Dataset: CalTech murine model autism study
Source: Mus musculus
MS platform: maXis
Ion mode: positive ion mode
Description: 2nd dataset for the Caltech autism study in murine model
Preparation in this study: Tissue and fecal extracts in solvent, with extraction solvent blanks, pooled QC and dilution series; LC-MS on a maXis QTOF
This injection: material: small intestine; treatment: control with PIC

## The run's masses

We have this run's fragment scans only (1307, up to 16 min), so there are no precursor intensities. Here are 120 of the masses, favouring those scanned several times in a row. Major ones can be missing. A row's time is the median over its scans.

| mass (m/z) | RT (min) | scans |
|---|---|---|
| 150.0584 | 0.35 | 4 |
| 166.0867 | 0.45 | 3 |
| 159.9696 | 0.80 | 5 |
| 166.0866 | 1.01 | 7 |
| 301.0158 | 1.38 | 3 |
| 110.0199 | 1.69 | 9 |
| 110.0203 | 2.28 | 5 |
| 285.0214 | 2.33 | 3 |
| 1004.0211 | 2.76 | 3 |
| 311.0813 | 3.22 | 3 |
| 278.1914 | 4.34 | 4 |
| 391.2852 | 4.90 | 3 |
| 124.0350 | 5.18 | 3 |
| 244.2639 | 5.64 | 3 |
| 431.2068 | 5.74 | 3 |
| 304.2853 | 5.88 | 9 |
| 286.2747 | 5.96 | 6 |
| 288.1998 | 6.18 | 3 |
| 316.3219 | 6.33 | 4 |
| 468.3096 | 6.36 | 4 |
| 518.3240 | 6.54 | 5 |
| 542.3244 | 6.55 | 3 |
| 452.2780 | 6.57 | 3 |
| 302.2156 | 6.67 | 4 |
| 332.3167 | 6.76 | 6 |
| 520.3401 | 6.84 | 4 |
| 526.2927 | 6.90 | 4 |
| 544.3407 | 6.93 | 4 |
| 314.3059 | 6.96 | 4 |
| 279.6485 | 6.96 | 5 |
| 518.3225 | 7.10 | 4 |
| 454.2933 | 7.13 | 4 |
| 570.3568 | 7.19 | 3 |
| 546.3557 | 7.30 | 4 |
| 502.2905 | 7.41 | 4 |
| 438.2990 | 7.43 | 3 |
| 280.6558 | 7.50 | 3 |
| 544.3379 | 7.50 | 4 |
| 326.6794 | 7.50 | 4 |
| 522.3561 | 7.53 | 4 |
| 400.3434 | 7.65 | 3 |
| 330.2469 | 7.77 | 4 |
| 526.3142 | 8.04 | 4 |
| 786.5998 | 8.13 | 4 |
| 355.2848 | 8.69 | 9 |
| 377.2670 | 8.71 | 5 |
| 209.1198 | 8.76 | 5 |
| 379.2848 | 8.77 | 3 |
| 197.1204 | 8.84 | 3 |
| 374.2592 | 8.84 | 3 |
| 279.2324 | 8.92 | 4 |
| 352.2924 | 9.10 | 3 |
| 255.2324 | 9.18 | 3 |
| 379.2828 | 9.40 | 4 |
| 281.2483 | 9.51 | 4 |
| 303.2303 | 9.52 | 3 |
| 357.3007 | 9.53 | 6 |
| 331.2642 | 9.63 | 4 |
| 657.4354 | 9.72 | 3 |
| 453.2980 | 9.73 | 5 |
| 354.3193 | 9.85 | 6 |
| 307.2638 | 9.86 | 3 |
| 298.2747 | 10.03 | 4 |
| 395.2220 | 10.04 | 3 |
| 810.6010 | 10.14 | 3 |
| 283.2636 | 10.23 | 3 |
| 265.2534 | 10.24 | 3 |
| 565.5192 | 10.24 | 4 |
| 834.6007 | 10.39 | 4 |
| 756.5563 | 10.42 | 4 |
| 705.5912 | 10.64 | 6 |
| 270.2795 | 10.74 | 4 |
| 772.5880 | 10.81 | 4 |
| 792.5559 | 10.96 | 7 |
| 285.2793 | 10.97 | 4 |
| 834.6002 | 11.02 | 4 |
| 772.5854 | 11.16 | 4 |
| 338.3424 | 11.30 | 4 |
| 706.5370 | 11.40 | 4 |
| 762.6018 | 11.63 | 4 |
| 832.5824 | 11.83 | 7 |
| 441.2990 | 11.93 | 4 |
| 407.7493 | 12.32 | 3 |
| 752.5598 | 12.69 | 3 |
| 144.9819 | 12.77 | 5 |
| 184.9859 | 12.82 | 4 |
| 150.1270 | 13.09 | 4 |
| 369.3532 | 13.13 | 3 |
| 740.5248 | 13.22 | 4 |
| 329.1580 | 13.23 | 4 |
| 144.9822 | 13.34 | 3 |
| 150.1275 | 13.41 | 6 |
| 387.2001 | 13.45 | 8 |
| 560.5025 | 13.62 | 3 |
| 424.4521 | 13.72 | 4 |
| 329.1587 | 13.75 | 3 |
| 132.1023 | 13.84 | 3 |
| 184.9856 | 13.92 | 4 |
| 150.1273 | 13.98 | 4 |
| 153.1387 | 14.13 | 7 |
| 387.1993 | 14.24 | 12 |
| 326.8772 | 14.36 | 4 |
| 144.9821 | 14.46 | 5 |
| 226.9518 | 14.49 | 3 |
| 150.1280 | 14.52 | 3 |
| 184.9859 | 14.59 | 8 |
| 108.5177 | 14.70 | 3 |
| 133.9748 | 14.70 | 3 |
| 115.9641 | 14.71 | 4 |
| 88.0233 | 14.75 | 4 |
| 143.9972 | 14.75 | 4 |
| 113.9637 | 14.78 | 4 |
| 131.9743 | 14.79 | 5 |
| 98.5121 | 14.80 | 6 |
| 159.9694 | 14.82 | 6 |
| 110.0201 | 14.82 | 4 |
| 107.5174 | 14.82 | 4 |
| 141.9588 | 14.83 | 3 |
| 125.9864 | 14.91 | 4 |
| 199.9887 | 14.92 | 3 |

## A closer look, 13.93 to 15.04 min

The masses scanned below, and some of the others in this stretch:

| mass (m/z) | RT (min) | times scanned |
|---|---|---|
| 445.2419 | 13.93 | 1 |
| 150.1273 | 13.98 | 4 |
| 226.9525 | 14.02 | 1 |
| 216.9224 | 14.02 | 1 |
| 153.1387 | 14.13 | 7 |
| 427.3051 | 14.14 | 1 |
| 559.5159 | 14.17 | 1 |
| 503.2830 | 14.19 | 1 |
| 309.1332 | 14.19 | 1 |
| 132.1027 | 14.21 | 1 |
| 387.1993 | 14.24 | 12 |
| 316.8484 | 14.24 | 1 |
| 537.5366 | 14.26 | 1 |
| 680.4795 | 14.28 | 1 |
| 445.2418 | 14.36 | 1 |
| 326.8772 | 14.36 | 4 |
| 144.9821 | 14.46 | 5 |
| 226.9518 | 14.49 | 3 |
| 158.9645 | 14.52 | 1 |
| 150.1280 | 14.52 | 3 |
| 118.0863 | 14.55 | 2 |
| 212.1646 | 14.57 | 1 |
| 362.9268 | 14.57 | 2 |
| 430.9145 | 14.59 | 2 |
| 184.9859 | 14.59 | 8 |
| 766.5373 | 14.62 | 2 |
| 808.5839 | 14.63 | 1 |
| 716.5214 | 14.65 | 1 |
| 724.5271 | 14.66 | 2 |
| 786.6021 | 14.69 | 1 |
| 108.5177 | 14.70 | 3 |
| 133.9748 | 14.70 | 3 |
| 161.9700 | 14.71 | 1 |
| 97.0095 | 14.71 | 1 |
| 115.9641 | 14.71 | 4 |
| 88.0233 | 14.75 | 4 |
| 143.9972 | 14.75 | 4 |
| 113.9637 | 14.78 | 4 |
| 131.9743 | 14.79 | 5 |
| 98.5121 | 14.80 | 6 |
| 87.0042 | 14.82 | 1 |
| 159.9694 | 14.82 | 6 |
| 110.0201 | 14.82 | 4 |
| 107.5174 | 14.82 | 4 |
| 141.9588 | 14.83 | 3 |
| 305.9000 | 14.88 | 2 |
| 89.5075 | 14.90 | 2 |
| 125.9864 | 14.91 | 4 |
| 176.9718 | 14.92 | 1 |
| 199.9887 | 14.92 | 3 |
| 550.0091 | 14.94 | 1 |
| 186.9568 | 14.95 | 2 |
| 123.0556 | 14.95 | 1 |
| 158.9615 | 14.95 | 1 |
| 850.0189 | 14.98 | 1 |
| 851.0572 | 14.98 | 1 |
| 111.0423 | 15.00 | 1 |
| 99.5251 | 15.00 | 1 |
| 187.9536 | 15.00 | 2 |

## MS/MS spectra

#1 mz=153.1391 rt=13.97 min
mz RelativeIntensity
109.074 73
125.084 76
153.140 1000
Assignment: Best ion formula, uncertain: C9H17N2+. A better scan would help confirm this.

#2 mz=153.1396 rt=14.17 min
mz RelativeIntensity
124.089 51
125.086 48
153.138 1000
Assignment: Best ion formula, uncertain: C9H17N2+. A better scan would help confirm this.

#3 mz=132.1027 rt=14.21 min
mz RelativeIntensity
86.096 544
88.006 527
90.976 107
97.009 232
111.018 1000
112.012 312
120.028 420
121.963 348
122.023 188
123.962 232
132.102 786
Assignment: C6H14NO2+; most likely C6H13NO2 as [M+H]+. No structure assigned. Much of the strong signal is not assigned to this ion.

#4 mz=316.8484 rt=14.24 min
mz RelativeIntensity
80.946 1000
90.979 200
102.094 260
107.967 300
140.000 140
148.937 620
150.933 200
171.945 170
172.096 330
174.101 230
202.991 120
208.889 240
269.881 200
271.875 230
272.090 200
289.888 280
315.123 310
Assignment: Reads as inorganic or metal-containing ion. Confidence 0.65.

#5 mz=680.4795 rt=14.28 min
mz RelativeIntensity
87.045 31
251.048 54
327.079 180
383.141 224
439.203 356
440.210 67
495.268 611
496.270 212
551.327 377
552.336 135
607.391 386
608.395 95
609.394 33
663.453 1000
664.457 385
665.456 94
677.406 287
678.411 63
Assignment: [M+NH4]+ of C42H63O4P; probably Tris(2,4-di-tert-butylphenyl)phosphate, CC(C)(C)c1ccc(OP(=O)(Oc2ccc(C(C)(C)C)cc2C(C)(C)C)Oc2ccc(C(C)(C)C)cc2C(C)(C)C)c(C(C)(C)C)c1 or a near isomer. Confidence 0.83. Class: Organic phosphoric acids and derivatives.
Annotated peaks: 663.453 C42H64O4P+ (loss of NH3) | 607.391 C38H56O4P+ (loss of C4H11N) | 552.336 C34H49O4P+• | 551.327 C34H48O4P+ | 495.268 C30H40O4P+ | 439.203 C26H32O4P+ | 383.141 C22H24O4P+
Candidates for C42H63O4P [M+NH4]+, with the chance of each: 0.39 Tris(2,4-di-tert-butylphenyl)phosphate, CC(C)(C)c1ccc(OP(=O)(Oc2ccc(C(C)(C)C)cc2C(C)(C)C)Oc2ccc(C(C)(C)C)cc2C(C)(C)C)c(C(C)(C)C)c1 | 0.61 none of these

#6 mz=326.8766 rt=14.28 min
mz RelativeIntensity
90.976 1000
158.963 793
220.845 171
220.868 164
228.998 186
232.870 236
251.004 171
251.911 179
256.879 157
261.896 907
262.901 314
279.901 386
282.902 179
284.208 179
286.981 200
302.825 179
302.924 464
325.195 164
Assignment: Reads as inorganic or metal-containing ion. Confidence 0.65.

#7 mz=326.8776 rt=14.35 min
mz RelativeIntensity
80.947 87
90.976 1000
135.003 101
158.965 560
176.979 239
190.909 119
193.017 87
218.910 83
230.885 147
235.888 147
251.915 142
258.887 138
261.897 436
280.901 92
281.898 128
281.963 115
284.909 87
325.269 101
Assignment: Reads as inorganic or metal-containing ion. Confidence 0.65.

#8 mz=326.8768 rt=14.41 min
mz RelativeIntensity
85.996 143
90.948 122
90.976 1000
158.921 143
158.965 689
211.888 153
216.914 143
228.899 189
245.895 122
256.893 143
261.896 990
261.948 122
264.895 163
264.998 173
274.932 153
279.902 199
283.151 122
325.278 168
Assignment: Reads as inorganic or metal-containing ion. Confidence 0.65.

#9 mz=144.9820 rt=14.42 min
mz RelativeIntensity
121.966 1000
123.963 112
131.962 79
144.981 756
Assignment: Reads as inorganic or metal-containing ion. Confidence 0.80.

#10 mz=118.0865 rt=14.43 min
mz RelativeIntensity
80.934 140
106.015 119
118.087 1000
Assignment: Best ion formula, uncertain: C5H12NO2+.

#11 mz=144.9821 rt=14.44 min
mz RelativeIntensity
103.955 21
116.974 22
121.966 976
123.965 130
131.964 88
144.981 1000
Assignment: Reads as inorganic or metal-containing ion. Confidence 0.80.

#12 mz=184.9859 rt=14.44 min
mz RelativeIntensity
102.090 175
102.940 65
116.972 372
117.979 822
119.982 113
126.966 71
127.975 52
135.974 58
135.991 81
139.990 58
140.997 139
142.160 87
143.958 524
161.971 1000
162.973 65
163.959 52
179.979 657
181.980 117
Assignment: Reads as inorganic or metal-containing ion. Confidence 0.80.

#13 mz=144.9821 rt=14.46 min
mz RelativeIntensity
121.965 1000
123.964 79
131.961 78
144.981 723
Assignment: Reads as inorganic or metal-containing ion. Confidence 0.80.

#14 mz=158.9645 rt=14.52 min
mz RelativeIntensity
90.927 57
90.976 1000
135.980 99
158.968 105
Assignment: Reads as salt cluster ion. A better scan would help confirm this. Confidence 0.95.

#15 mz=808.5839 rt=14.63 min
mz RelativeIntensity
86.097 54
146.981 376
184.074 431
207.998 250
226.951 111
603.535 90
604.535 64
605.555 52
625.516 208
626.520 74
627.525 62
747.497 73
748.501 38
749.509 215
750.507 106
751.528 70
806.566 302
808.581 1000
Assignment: Best ion formula, uncertain: C44H84NNaO8P+. Confidence 0.90. Class: Glycerophospholipids.
Annotated peaks: 808.581 precursor | 750.507 C40H74NNaO8P+ (loss of C4H10) | 749.509 C41H75NaO8P+ (loss of C3H9N) | 605.555 C42H71NO+• | 207.998 C3H8NNaO6P+ | 146.981 C2H5NaO4P+ | 86.097 C5H12N+

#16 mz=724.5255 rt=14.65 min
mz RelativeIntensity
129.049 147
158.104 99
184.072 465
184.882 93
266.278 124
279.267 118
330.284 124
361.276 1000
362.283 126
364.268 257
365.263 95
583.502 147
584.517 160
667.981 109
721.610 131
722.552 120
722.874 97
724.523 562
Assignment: Best ion formula, uncertain: C41H75NO7P+. Confidence 0.84. Class: Glycerophospholipids.
Annotated peaks: 724.523 precursor | 584.517 C35H71NO3P+ | 361.276 C26H35N+• | 279.267 C19H35O+ | 184.072 C5H15NO4P+

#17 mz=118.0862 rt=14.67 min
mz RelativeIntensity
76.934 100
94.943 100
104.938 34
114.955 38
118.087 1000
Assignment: Best ion formula, uncertain: C5H12NO2+. A better scan would help confirm this.

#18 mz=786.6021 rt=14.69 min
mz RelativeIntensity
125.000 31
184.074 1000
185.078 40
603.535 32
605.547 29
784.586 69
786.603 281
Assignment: Fragments are those of a phosphatidylcholine. Mass fits PC 36:2, C44H84NO8P, as [M+H]+. Only the total of carbons and double bonds is known.
Annotated peaks: 786.603 precursor | 184.074 C5H15NO4P+

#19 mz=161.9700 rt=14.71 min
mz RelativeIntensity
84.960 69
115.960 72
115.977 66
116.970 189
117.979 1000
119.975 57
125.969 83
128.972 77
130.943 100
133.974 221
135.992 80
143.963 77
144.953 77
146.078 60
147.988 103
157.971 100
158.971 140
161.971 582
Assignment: Reads as inorganic or metal-containing ion. Confidence 0.80.

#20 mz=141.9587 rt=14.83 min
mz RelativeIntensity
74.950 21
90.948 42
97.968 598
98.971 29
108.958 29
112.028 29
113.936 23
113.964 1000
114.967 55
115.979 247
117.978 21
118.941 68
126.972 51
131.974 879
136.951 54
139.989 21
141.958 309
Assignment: Reads as inorganic or metal-containing ion. Confidence 0.80.

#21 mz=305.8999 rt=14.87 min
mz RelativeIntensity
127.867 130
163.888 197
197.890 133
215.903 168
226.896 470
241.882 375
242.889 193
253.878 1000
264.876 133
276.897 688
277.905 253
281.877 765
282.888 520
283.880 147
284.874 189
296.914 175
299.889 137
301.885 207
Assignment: Reads as inorganic or metal-containing ion. Confidence 0.65.

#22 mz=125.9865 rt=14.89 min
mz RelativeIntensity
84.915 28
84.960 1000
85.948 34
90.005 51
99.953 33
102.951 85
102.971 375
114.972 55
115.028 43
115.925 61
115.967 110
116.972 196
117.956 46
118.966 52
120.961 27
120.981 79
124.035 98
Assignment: Reads as inorganic or metal-containing ion. Confidence 0.80.

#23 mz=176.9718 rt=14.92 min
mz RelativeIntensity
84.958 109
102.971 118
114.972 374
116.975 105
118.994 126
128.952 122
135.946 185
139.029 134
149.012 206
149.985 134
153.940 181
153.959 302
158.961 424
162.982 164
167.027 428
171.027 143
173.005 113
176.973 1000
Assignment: Mass differences fit H2O to 158.961, C2H2O3 to 102.971.

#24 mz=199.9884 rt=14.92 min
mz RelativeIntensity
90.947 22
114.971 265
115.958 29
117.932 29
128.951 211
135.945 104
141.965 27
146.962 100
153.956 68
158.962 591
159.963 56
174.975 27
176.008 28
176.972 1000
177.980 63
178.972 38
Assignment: Reads as inorganic or metal-containing ion. Confidence 0.80.

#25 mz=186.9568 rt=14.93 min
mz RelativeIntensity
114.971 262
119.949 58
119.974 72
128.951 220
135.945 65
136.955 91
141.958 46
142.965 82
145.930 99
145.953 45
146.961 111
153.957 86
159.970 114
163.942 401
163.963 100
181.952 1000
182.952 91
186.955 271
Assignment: Reads as inorganic or metal-containing ion. Confidence 0.80.

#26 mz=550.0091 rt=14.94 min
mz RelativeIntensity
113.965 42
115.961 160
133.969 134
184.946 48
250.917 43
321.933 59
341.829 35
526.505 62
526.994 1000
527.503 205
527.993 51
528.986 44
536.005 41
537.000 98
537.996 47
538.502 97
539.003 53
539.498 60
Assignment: Reads as inorganic or metal-containing ion. A better scan would help confirm this. Confidence 0.77.

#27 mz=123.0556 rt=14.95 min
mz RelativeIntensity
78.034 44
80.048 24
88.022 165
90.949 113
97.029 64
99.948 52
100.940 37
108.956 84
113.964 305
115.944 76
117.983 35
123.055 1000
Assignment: Best ion formula, uncertain: C6H7N2O+.

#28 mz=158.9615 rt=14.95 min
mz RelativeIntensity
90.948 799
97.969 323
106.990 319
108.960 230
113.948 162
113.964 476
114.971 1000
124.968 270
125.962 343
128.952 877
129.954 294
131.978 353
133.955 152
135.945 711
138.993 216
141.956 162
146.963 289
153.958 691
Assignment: Reads as salt cluster ion. Confidence 0.80.

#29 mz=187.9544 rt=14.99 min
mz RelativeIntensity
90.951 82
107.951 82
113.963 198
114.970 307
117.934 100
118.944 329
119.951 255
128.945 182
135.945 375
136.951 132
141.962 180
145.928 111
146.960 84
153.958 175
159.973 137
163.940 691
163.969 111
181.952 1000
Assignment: Reads as inorganic or metal-containing ion. Confidence 0.80.

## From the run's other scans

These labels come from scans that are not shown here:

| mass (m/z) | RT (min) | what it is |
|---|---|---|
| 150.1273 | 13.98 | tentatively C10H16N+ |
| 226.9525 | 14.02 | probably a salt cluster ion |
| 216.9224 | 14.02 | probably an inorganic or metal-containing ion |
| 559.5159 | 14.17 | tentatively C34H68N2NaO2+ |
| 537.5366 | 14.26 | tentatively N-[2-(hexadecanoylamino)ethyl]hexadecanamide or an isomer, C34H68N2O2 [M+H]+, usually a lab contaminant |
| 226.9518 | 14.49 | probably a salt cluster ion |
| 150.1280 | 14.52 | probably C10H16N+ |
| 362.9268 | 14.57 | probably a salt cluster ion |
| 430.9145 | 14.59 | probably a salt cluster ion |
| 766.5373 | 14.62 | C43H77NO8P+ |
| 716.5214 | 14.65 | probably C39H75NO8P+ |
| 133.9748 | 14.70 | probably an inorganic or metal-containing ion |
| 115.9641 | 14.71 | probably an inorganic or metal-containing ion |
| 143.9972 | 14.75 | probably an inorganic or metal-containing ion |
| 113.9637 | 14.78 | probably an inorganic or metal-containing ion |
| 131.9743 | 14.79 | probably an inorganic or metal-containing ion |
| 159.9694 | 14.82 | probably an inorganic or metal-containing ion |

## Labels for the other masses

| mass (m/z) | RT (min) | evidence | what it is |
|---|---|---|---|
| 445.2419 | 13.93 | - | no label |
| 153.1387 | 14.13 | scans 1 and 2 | tentatively C9H17N2+ |
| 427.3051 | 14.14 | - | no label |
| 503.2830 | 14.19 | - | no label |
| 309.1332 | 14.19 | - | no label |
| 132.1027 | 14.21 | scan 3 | probably C6H13NO2 [M+H]+ (the spectrum may be mixed) |
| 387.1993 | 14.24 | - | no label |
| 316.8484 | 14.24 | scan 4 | probably an inorganic or metal-containing ion |
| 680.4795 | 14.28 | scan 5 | likely Tris(2,4-di-tert-butylphenyl)phosphate or an isomer, C42H63O4P [M+NH4]+, usually a lab contaminant |
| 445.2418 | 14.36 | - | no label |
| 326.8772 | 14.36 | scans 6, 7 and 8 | probably an inorganic or metal-containing ion |
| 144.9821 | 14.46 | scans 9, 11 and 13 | probably an inorganic or metal-containing ion |
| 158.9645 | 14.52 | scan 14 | probably a salt cluster ion |
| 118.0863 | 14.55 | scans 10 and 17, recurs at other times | tentatively C5H12NO2+ (perhaps background, or a peak's tail) |
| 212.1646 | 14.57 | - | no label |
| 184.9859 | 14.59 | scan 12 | probably an inorganic or metal-containing ion |
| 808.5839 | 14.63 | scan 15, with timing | probably [M+Na]+ of the molecule that gives 786.6021 (PC 36:2) |
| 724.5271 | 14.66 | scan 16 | tentatively C41H75NO7P+ |
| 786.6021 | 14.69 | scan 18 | PC 36:2, C44H84NO8P [M+H]+ |
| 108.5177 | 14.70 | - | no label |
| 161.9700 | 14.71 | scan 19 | probably an inorganic or metal-containing ion |
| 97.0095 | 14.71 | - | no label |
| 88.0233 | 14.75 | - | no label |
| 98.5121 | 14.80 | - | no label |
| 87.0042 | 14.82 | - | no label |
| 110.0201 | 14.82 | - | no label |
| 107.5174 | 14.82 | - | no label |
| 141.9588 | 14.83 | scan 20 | probably an inorganic or metal-containing ion |
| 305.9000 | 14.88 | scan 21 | probably an inorganic or metal-containing ion |
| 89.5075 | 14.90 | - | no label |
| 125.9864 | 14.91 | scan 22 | probably an inorganic or metal-containing ion |
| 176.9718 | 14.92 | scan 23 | no label |
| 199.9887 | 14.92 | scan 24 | probably an inorganic or metal-containing ion |
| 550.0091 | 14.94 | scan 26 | probably an inorganic or metal-containing ion |
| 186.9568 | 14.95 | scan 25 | probably an inorganic or metal-containing ion |
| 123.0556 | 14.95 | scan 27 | tentatively C6H7N2O+ |
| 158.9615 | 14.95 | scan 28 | probably a salt cluster ion |
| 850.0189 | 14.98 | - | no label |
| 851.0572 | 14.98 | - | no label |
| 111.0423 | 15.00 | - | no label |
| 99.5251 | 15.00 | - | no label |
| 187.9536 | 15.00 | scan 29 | probably an inorganic or metal-containing ion |

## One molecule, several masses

- At 14.69 min, 2 masses probably come from one molecule, PC 36:2 (C44H84NO8P): 786.6021 [M+H]+ and 808.5839 [M+Na]+.